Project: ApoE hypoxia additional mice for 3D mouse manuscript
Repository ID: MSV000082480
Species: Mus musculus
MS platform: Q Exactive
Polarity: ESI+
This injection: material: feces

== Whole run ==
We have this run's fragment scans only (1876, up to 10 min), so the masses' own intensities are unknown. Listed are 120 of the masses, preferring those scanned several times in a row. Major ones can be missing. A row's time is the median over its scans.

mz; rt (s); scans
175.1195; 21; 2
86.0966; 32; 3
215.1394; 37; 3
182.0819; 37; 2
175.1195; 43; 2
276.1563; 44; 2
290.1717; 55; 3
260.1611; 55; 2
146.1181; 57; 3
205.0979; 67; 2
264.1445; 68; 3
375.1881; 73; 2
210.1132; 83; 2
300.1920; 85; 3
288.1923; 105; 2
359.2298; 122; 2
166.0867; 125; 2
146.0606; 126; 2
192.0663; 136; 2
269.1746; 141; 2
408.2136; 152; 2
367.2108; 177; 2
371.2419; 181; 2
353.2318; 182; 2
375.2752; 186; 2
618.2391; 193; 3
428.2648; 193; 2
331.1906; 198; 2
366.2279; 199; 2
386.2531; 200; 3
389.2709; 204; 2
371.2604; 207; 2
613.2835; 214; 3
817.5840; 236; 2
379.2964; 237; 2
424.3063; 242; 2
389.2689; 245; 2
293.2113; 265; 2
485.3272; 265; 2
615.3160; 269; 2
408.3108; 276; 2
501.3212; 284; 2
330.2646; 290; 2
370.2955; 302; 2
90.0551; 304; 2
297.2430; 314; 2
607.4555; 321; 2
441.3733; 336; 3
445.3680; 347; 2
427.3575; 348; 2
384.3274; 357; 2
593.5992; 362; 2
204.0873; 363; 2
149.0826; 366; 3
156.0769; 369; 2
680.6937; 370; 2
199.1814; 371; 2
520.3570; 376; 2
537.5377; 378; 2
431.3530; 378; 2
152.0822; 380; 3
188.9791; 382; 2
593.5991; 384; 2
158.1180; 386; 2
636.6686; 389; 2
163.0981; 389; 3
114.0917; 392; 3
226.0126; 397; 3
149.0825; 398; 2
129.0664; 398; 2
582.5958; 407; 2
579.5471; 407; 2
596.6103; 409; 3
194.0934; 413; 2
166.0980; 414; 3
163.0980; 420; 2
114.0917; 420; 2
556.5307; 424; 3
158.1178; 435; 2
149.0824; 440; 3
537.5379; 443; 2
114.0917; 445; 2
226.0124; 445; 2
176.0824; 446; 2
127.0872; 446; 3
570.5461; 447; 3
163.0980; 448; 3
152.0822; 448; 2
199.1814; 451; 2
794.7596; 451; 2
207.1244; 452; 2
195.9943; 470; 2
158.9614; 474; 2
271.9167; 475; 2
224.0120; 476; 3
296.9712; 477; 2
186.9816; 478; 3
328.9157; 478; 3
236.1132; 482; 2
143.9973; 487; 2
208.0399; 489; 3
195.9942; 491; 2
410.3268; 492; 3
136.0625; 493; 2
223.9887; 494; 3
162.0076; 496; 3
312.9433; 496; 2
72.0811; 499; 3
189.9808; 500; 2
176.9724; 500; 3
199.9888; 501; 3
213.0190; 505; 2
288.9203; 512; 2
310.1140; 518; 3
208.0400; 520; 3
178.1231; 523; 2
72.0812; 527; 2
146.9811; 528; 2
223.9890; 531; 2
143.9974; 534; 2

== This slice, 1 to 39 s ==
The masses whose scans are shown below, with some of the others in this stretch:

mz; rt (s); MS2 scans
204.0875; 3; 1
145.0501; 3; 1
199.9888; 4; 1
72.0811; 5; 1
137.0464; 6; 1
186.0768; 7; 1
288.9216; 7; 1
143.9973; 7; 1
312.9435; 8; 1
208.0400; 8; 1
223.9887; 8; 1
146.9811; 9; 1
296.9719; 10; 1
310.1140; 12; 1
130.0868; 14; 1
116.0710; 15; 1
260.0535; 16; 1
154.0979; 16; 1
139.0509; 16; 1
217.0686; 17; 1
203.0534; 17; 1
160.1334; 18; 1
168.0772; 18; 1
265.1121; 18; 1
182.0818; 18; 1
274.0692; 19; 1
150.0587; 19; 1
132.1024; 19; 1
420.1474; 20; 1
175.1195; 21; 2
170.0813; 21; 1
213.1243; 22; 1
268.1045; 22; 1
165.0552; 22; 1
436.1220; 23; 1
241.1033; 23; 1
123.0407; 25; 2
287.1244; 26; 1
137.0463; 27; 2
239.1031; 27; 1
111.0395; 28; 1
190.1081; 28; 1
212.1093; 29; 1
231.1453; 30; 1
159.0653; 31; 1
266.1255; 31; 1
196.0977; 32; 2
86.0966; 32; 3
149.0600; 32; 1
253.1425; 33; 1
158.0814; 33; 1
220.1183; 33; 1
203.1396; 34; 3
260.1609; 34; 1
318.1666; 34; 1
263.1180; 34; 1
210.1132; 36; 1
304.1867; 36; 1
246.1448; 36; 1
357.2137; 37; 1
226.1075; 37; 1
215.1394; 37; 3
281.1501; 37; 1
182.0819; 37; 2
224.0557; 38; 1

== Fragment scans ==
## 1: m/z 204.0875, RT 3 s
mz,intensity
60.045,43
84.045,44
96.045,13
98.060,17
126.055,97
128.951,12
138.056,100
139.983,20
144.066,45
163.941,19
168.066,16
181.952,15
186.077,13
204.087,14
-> Ion formula C8H14NO5+; adduct and structure open. Confidence 1.00.
Peaks:
60.045: C2H6NO+ loss of C6H8O4
84.045: C4H6NO+ loss of C4H8O4
96.045: C5H6NO+ loss of C3H8O4
98.060: C5H8NO+ loss of C3H6O4
126.055: C6H8NO2+ loss of C2H6O3
138.056: C7H8NO2+
144.066: C6H10NO3+ loss of C2H4O2
168.066: C8H10NO3+ loss of 2 H2O
186.077: C8H12NO4+ loss of H2O
204.087: C8H14NO5+ (precursor)

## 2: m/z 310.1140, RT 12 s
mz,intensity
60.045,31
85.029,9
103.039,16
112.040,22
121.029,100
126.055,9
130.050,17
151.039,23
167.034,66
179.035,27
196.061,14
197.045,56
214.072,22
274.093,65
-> C11H19NO9, seen as [M+H]+. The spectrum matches N-acetylneuraminate, CC(O)=NC1C(O)CC(O)(C(=O)O)OC1C(O)C(O)CO (MSI level 2). The spectrum does not separate it from Aceneuramic acid (CC(=O)NC(C(O)CC(=O)C(=O)O)C(O)C(O)C(O)CO). (Organic oxygen compounds > Organooxygen compounds).
Peaks:
60.045: C2H6NO+
85.029: C4H5O2+
103.039: C4H7O3+
112.040: C5H6NO2+ loss of C6H14O7
121.029: C7H5O2+
126.055: C6H8NO2+ loss of C5H12O7
130.050: C5H8NO3+ loss of C6H12O6
151.039: C8H7O3+
167.034: C8H7O4+
179.035: C9H7O4+
196.061: C9H10NO4+
197.045: C9H9O5+
214.072: C9H12NO5+
274.093: C11H16NO7+ loss of 2 H2O

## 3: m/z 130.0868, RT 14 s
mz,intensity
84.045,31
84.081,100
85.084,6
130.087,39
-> C6H12NO2+; most likely C6H11NO2 as [M+H]+. No structure assigned. Confidence 0.99. Class: Carboxylic acids and derivatives.
Candidates for C6H11NO2 [M+H]+, with the chance of each:
35% Pipecolic acid, O=C(O)C1CCCCN1
65% something else
Peaks:
84.045: C4H6NO+ loss of C2H6O
84.081: C5H10N+ loss of CH2O2
130.087: C6H12NO2+ (precursor)

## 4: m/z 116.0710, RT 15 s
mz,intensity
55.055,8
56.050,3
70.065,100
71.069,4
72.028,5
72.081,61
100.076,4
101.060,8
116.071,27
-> Ion formula C5H10NO2+; adduct and structure open. Confidence 1.00. Class: Carboxylic acids and derivatives. May be an in-source fragment.
Peaks:
55.055: C4H7+ loss of CH3NO2
70.065: C4H8N+ loss of CH2O2
72.081: C4H10N+ loss of CO2
116.071: C5H10NO2+ (precursor)

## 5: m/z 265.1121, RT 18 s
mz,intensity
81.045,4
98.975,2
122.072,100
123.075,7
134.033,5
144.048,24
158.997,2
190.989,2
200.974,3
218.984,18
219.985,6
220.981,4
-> Ion formula C12H17N4OS+; adduct and structure open. Confidence 1.00. Class: Diazines.
Peaks:
122.072: C6H8N3+ loss of C6H9NOS
144.048: C6H10NOS+ loss of C6H7N3

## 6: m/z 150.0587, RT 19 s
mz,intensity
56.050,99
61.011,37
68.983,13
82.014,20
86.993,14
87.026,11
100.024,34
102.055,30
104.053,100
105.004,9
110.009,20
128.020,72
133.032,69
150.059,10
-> Methionine, CSCCC(N)C(=O)O; C5H11NO2S, [M+H]+. No standard was run. Confidence 0.92. Class: Carboxylic acids and derivatives.
Candidates for C5H11NO2S [M+H]+, with the chance of each:
92% Methionine, CSCCC(N)C(=O)O
8% something else
Peaks:
56.050: C3H6N+ loss of C2H6O2S
61.011: C2H5S+ loss of C3H7NO2
87.026: C4H7S+ loss of CH5NO2
102.055: C4H8NO2+ loss of CH4S
104.053: C4H10NS+ loss of CH2O2
133.032: C5H9O2S+ loss of NH3
150.059: C5H12NO2S+ (precursor)

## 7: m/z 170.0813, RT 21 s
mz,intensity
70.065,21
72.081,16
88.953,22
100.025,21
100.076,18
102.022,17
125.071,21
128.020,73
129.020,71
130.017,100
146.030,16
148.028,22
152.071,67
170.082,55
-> Ion formula probably C8H12NO3+. Another ion of the same compound would help confirm this. Much of the strong signal is not assigned to this ion.

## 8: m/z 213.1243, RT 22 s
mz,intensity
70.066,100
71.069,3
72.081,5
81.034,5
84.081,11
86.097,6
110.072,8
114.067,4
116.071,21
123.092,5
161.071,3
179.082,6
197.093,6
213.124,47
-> Likely Pro-Pro, O=C(O)C1CCCN1C(=O)C1CCCN1 or a close isomer (C10H16N2O3, [M+H]+). Confidence 0.72. Class: Carboxylic acids and derivatives.
Peaks:
70.066: C4H8N+ loss of C6H9NO3
72.081: C4H10N+ loss of C6H7NO3
81.034: C5H5O+ loss of C5H12N2O2
84.081: C5H10N+ loss of C5H7NO3
86.097: C5H12N+ loss of C5H5NO3
116.071: C5H10NO2+ loss of C5H7NO
123.092: C7H11N2+ loss of C3H6O3
179.082: C9H11N2O2+
197.093: C9H13N2O3+ loss of CH4
213.124: C10H17N2O3+ (precursor)

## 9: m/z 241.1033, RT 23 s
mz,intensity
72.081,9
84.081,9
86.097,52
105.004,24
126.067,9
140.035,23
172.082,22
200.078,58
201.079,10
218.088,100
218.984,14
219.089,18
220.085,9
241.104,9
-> Low-mass fragments fit 126.067 C5H8N3O+.

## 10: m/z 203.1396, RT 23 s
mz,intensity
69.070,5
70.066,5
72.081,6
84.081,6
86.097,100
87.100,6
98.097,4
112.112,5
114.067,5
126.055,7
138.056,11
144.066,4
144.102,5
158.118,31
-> C9H19N2O3+; most likely C9H18N2O3 as [M+H]+. No structure assigned. Confidence 0.89. Class: Carboxylic acids and derivatives.
Peaks:
69.070: C5H9+ loss of C4H10N2O3
70.066: C4H8N+ loss of C5H11NO3
72.081: C4H10N+ loss of C5H9NO3
84.081: C5H10N+ loss of C4H9NO3
86.097: C5H12N+ loss of C4H7NO3
98.097: C6H12N+ loss of C3H7NO3
112.112: C7H14N+ loss of C2H5NO3
126.055: C6H8NO2+
144.066: C6H10NO3+ loss of C3H9N
144.102: C7H14NO2+ loss of C2H5NO
158.118: C8H16NO2+ loss of CH3NO

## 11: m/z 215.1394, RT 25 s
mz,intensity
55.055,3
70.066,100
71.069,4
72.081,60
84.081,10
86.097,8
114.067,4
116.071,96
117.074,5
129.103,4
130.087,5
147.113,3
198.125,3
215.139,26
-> C10H19N2O3+; most likely C10H18N2O3 as [M+H]+. No structure assigned. Confidence 0.95. Class: Carboxylic acids and derivatives.
Candidates for C10H18N2O3 [M+H]+, with the chance of each:
15% H-Pro-Val-OH, CC(C)C(NC(=O)C1CCCN1)C(=O)O
85% something else
Peaks:
70.066: C4H8N+ loss of C6H11NO3
72.081: C4H10N+ loss of C6H9NO3
84.081: C5H10N+ loss of C5H9NO3
86.097: C5H12N+ loss of C5H7NO3
116.071: C5H10NO2+ loss of C5H9NO
129.103: C6H13N2O+ loss of C4H6O2
130.087: C6H12NO2+ loss of C4H7NO
215.139: C10H19N2O3+ (precursor)

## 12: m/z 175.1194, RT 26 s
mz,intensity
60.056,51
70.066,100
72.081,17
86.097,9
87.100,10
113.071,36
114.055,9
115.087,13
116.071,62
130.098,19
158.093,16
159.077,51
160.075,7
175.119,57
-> C6H14N4O2, [M+H]+: Arginine or an isomer (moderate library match). N=C(N)NCCCC(N)C(=O)O. Belongs to Carboxylic acids and derivatives.
Peaks:
70.066: C4H8N+ loss of C2H7N3O2
72.081: C4H10N+ loss of C2H5N3O2
113.071: C5H9N2O+ loss of CH6N2O
115.087: C5H11N2O+ loss of CH4N2O
116.071: C5H10NO2+ loss of CH5N3
130.098: C5H12N3O+ loss of CH3NO
158.093: C6H12N3O2+ loss of NH3
175.119: C6H15N4O2+ (precursor)

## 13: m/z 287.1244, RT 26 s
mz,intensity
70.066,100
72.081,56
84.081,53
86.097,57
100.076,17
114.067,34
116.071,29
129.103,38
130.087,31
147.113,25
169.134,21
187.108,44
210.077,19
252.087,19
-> Ion formula probably C12H19N2O6+. Another ion of the same compound would help confirm this. Confidence 0.87.
Peaks:
70.066: C4H8N+
72.081: C4H10N+
84.081: C5H10N+
86.097: C5H12N+
100.076: C5H10NO+ loss of C7H9NO5
116.071: C5H10NO2+ loss of C7H9NO4
129.103: C6H13N2O+ loss of C6H6O5
130.087: C6H12NO2+ loss of C6H7NO4
147.113: C6H15N2O2+ loss of C6H4O4
169.134: C9H17N2O+ loss of C3H2O5
187.108: C8H15N2O3+ loss of C4H4O3
210.077: C10H12NO4+ loss of C2H7NO2
252.087: C12H14NO5+ loss of H2O + NH3

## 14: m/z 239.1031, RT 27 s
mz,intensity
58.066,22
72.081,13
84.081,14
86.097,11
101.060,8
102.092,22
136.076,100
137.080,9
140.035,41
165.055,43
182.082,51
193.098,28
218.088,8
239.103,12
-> Tentative: Gly-Tyr (C11H14N2O4, [M+H]+), Oc1ccc(CC(NC(=O)CN)C(=O)O)cc1, or a close isomer. Class: Carboxylic acids and derivatives.
Peaks:
72.081: C4H10N+ loss of C7H5NO4
84.081: C5H10N+ loss of C6H5NO4
86.097: C5H12N+ loss of C6H3NO4
136.076: C8H10NO+ loss of C3H5NO3
140.035: C6H6NO3+ loss of C5H9NO
165.055: C9H9O3+ loss of C2H6N2O
182.082: C9H12NO3+ loss of C2H3NO
193.098: C10H13N2O2+ loss of CH2O2
239.103: C11H15N2O4+ (precursor)

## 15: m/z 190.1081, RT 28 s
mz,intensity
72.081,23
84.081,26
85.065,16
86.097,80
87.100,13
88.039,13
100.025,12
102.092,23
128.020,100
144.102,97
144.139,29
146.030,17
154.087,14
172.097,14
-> Ion formula C8H16NO4+; adduct and structure open. Confidence 0.99. Class: Carboxylic acids and derivatives.
Peaks:
72.081: C4H10N+ loss of C4H6O4
84.081: C5H10N+ loss of C3H6O4
85.065: C5H9O+ loss of C3H7NO3
86.097: C5H12N+ loss of C3H4O4
88.039: C3H6NO2+ loss of C5H10O2
102.092: C5H12NO+ loss of C3H4O3
144.102: C7H14NO2+ loss of CH2O2
154.087: C8H12NO2+ loss of 2 H2O
172.097: C8H14NO3+ loss of H2O

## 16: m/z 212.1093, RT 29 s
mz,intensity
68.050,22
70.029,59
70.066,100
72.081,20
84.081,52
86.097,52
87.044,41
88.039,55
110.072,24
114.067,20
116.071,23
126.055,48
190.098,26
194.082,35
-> Low-mass fragments fit 86.097 C5H12N+, 84.081 C5H10N+, 72.081 C4H10N+, 70.066 C4H8N+, 70.029 C3H4NO+, 68.050 C4H6N+. Often a marker: 86.097 (leucine or isoleucine immonium), 84.081 (lysine or pipecolate immonium), 70.066 (proline immonium); isomers are possible.

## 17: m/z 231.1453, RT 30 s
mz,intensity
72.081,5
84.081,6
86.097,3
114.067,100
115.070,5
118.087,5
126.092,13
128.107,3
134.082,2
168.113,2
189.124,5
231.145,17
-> C9H19N4O3+; most likely C9H18N4O3 as [M+H]+. No structure assigned. Confidence 0.98. Class: Carboxylic acids and derivatives.
Peaks:
72.081: C4H10N+ loss of C5H9N3O3
84.081: C5H10N+ loss of C4H9N3O3
114.067: C4H8N3O+ loss of C5H11NO2
118.087: C5H12NO2+ loss of C4H7N3O
126.092: C7H12NO+ loss of C2H7N3O2
189.124: C8H17N2O3+ loss of CH2N2
231.145: C9H19N4O3+ (precursor)

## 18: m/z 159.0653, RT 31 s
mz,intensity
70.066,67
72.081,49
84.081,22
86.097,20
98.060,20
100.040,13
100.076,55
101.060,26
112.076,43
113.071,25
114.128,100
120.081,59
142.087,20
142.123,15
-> Low-mass fragments fit 120.081 C8H10N+, 113.071 C5H9N2O+, 101.060 C5H9O2+, 100.040 C4H6NO2+, 98.060 C5H8NO+. Often a marker: 120.081 (phenylalanine immonium); isomers are possible.

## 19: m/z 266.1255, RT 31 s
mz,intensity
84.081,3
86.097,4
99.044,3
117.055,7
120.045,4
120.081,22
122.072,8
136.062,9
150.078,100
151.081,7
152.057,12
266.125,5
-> C11H16N5O3+; most likely C11H15N5O3 as [M+H]+. No structure assigned. Confidence 0.95.
Candidates for C11H15N5O3 [M+H]+, with the chance of each:
14% N6-Methyl-deoxyadenosine, CNc1ncnc2c1ncn2C1CC(O)C(CO)O1
86% something else
Peaks:
117.055: C5H9O3+ loss of C6H7N5
120.045: C7H6NO+ loss of C4H10N4O2
120.081: C8H10N+ loss of C3H6N4O3
122.072: C6H8N3+ loss of C5H8N2O3
136.062: C5H6N5+ loss of C6H10O3
150.078: C6H8N5+ loss of C5H8O3
152.057: C5H6N5O+ loss of C6H10O2
266.125: C11H16N5O3+ (precursor)

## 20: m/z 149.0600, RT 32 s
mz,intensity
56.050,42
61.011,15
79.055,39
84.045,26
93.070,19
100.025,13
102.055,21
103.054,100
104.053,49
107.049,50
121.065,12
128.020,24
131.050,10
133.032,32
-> C9H9O2+; most likely C9H8O2 as [M+H]+. No structure assigned. Confidence 0.97.
Peaks:
79.055: C6H7+ loss of C3H2O2
93.070: C7H9+ loss of C2O2
103.054: C8H7+ loss of CH2O2
107.049: C7H7O+ loss of C2H2O
121.065: C8H9O+ loss of CO
131.050: C9H7O+ loss of H2O

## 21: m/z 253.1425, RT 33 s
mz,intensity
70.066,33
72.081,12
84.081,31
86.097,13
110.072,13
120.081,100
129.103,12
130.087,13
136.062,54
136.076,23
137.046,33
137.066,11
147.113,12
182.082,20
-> Low-mass fragments fit 147.113 C6H15N2O2+, 137.046 C5H5N4O+, 136.062 C5H6N5+, 130.087 C6H12NO2+, 129.103 C6H13N2O+, 120.081 C8H10N+, 110.072 C5H8N3+, 86.097 C5H12N+, 84.081 C5H10N+, 72.081 C4H10N+, 70.066 C4H8N+. Often a marker: 136.062 (protonated adenine), 120.081 (phenylalanine immonium), 84.081 (lysine or pipecolate immonium); isomers are possible.

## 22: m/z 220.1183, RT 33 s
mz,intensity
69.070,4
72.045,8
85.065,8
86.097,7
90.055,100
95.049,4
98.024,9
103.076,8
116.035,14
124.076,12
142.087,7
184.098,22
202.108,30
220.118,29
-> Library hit: pantothenic acid; C9H17NO5; [M+H]+; CC(C)(CO)C(O)C(=O)NCCC(=O)O. Belongs to Organooxygen compounds.
Peaks:
69.070: C5H9+ loss of C4H9NO5
72.045: C3H6NO+ loss of C6H12O4
85.065: C5H9O+ loss of C4H9NO4
86.097: C5H12N+ loss of C4H6O5
90.055: C3H8NO2+ loss of C6H10O3
95.049: C6H7O+
98.024: C4H4NO2+
103.076: C5H11O2+ (*C(O)C(C)(C)CO)
116.035: C4H6NO3+ (*C(=O)NCCC(=O)O)
124.076: C7H10NO+
142.087: C7H12NO2+ loss of C2H6O3
184.098: C9H14NO3+ loss of 2 H2O
202.108: C9H16NO4+ loss of H2O
220.118: C9H18NO5+ (precursor)

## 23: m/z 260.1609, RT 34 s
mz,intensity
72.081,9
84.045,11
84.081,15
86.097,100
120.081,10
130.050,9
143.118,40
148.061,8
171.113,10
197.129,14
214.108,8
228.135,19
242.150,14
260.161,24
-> C11H22N3O4+; most likely C11H21N3O4 as [M+H]+. No structure assigned. Confidence 0.98.
Peaks:
72.081: C4H10N+ loss of C7H12N2O4
84.045: C4H6NO+ loss of C7H16N2O3
84.081: C5H10N+ loss of C6H12N2O4
86.097: C5H12N+ loss of C6H10N2O4
120.081: C8H10N+
130.050: C5H8NO3+ loss of C6H14N2O
143.118: C7H15N2O+ loss of C4H7NO3
148.061: C5H10NO4+ loss of C6H12N2
171.113: C8H15N2O2+ loss of C3H7NO2
197.129: C10H17N2O2+ loss of CH5NO2
214.108: C10H16NO4+ loss of CH6N2
228.135: C10H18N3O3+ loss of CH4O
242.150: C11H20N3O3+ loss of H2O
260.161: C11H22N3O4+ (precursor)

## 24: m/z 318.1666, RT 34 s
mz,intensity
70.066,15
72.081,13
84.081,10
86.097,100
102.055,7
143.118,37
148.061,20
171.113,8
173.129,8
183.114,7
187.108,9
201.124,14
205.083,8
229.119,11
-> C13H24N3O6+; most likely C13H23N3O6 as [M+H]+. No structure assigned. Confidence 0.99.
Peaks:
70.066: C4H8N+
72.081: C4H10N+
84.081: C5H10N+
86.097: C5H12N+
102.055: C4H8NO2+
143.118: C7H15N2O+ loss of C6H9NO5
148.061: C5H10NO4+ loss of C8H14N2O2
171.113: C8H15N2O2+ loss of C5H9NO4
173.129: C8H17N2O2+ loss of C5H7NO4
183.114: C9H15N2O2+ loss of C4H9NO4
187.108: C8H15N2O3+ loss of C5H9NO3
201.124: C9H17N2O3+ loss of C4H7NO3
205.083: C7H13N2O5+ loss of C6H11NO
229.119: C10H17N2O4+ loss of C3H7NO2

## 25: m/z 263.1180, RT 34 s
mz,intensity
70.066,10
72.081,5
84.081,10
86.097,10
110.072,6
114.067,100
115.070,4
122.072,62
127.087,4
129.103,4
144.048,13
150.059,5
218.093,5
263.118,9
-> Ion formula probably C17H15N2O+. This spectrum alone may not be enough to confirm it. Much of the strong signal is not assigned to this ion.

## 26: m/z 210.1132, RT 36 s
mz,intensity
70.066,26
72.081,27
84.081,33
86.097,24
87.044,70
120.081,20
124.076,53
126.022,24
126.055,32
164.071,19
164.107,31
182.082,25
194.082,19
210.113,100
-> Ion formula C11H16NO3+; adduct and structure open. Confidence 0.99.
Peaks:
70.066: C4H8N+ loss of C7H8O3
72.081: C4H10N+ loss of C7H6O3
84.081: C5H10N+ loss of C6H6O3
86.097: C5H12N+ loss of C6H4O3
87.044: C4H7O2+ loss of C7H9NO
120.081: C8H10N+ loss of C3H6O3
124.076: C7H10NO+ loss of C4H6O2
126.055: C6H8NO2+ loss of C5H8O
164.071: C9H10NO2+ loss of C2H6O
164.107: C10H14NO+ loss of CH2O2
182.082: C9H12NO3+ loss of C2H4
194.082: C10H12NO3+ loss of CH4
210.113: C11H16NO3+ (precursor)

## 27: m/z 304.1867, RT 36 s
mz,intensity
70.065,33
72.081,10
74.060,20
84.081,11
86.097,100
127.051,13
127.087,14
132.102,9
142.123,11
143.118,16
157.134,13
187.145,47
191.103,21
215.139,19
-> C13H26N3O5+; most likely C13H25N3O5 as [M+H]+. No structure assigned. Confidence 0.98. Class: Polypeptides.
Candidates for C13H25N3O5 [M+H]+, with the chance of each:
45% Ile-Thr-Ala, CCC(C)C(N)C(=O)NC(C(=O)NC(C)C(=O)O)C(C)O
6% Leu-Thr-Ala, CC(C)CC(N)C(=O)NC(C(=O)NC(C)C(=O)O)C(C)O
49% something else
Peaks:
70.065: C4H8N+
72.081: C4H10N+
74.060: C3H8NO+
84.081: C5H10N+
86.097: C5H12N+
127.051: C5H7N2O2+ loss of C8H19NO3
127.087: C6H11N2O+ loss of C7H15NO4
132.102: C6H14NO2+ loss of C7H12N2O3
142.123: C8H16NO+ loss of C5H10N2O4
143.118: C7H15N2O+ loss of C6H11NO4
157.134: C8H17N2O+ loss of C5H9NO4
187.145: C9H19N2O2+ loss of C4H7NO3
191.103: C7H15N2O4+ loss of C6H11NO
215.139: C10H19N2O3+ loss of C3H7NO2

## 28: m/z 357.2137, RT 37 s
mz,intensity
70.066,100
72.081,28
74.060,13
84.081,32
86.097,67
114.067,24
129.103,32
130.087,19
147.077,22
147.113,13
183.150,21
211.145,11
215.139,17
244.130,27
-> C16H29N4O5+; most likely C16H28N4O5 as [M+H]+. No structure assigned. Confidence 0.97.
Peaks:
70.066: C4H8N+
72.081: C4H10N+
74.060: C3H8NO+
84.081: C5H10N+
86.097: C5H12N+
114.067: C4H8N3O+
129.103: C6H13N2O+
130.087: C6H12NO2+
147.077: C5H11N2O3+
147.113: C6H15N2O2+
183.150: C10H19N2O+ loss of C6H10N2O4
211.145: C11H19N2O2+ loss of C5H10N2O3
215.139: C10H19N2O3+ loss of C6H10N2O2
244.130: C10H18N3O4+ loss of C6H11NO

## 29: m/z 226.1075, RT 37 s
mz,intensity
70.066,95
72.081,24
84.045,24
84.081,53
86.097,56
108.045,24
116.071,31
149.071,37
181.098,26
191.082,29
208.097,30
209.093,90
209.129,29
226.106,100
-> Losses from the precursor: H2O to 208.097. Low-mass fragments fit 116.071 C5H10NO2+, 108.045 C6H6NO+, 86.097 C5H12N+, 84.081 C5H10N+, 84.045 C4H6NO+, 72.081 C4H10N+, 70.066 C4H8N+. Often a marker: 86.097 (leucine or isoleucine immonium), 84.081 (lysine or pipecolate immonium), 84.045 (glutamate or glutamine fragment); isomers are possible.

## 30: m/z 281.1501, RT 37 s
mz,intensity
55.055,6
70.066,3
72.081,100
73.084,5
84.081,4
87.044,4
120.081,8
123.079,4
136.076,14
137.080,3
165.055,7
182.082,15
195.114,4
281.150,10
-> Tentative: Val-Tyr (C14H20N2O4, [M+H]+), CC(C)C(N)C(=O)NC(Cc1ccc(O)cc1)C(=O)O, or a close isomer. (Organic acids and derivatives > Carboxylic acids and derivatives).
Peaks:
55.055: C4H7+
72.081: C4H10N+
136.076: C8H10NO+ loss of C6H11NO3
165.055: C9H9O3+ loss of C5H12N2O
182.082: C9H12NO3+ loss of C5H9NO
281.150: C14H21N2O4+ (precursor)

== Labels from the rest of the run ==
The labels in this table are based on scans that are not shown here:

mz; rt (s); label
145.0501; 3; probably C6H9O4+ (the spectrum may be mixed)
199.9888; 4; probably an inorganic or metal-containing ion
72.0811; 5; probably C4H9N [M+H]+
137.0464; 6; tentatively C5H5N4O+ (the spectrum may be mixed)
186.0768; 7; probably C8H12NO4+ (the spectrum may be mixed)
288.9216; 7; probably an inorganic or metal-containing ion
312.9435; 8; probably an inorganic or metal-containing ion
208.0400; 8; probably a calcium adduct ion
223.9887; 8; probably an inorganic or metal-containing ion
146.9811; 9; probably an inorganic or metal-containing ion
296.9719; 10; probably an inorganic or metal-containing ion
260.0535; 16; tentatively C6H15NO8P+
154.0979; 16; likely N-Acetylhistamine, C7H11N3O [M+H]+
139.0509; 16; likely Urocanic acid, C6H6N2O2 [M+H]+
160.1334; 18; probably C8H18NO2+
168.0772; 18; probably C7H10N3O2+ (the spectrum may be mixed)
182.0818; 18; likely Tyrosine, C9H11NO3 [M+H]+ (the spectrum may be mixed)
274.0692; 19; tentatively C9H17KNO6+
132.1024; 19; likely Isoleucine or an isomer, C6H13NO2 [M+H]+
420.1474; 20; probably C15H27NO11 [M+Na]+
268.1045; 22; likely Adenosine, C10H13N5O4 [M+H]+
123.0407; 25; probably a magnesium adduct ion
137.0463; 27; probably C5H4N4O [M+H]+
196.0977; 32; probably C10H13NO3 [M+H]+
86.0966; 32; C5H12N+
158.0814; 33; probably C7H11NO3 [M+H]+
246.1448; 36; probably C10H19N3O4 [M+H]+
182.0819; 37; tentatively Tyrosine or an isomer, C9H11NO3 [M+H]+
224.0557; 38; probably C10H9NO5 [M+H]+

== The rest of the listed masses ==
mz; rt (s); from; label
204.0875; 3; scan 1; C8H14NO5+
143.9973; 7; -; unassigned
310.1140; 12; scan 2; putatively N-acetylneuraminate or an isomer, C11H19NO9 [M+H]+
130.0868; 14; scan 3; probably C6H11NO2 [M+H]+
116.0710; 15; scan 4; C5H10NO2+
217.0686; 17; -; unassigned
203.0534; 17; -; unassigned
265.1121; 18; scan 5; C12H17N4OS+
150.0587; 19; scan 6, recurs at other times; Methionine, C5H11NO2S [M+H]+ (perhaps background, or a peak's tail)
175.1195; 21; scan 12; tentatively Arginine or an isomer, C6H14N4O2 [M+H]+
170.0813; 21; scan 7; tentatively C8H12NO3+ (the spectrum may be mixed)
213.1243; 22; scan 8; likely Pro-Pro or an isomer, C10H16N2O3 [M+H]+
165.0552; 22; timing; probably [M+H-NH3]+ of the molecule that gives 182.0818 (likely Tyrosine)
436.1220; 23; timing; probably [M+K]+ of the molecule that gives 420.1474 (C15H27NO11)
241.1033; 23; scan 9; unassigned
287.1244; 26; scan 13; tentatively C12H19N2O6+
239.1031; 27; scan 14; tentatively Gly-Tyr or an isomer, C11H14N2O4 [M+H]+
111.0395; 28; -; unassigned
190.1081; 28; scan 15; C8H16NO4+
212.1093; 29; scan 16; unassigned
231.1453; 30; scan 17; probably C9H18N4O3 [M+H]+
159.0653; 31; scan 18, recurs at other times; unassigned (perhaps background, or a peak's tail)
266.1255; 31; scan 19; probably C11H15N5O3 [M+H]+
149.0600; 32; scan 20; probably C9H8O2 [M+H]+
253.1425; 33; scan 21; unassigned
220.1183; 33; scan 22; putatively pantothenic acid, C9H17NO5 [M+H]+
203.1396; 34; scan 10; probably C9H18N2O3 [M+H]+
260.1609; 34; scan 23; probably C11H21N3O4 [M+H]+
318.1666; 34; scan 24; probably C13H23N3O6 [M+H]+
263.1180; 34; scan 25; tentatively C17H15N2O+ (the spectrum may be mixed)
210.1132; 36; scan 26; C11H16NO3+
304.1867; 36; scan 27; probably C13H25N3O5 [M+H]+
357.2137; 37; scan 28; probably C16H28N4O5 [M+H]+
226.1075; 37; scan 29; unassigned
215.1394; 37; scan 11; probably C10H18N2O3 [M+H]+
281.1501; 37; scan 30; tentatively Val-Tyr or an isomer, C14H20N2O4 [M+H]+

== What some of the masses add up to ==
- At 18 s, 2 masses probably come from one molecule, likely Tyrosine (C9H11NO3): 182.0818 [M+H]+ and 165.0552 [M+H-NH3]+.
- At 20 s, 2 masses probably come from one molecule, C15H27NO11: 420.1474 [M+Na]+ and 436.1220 [M+K]+.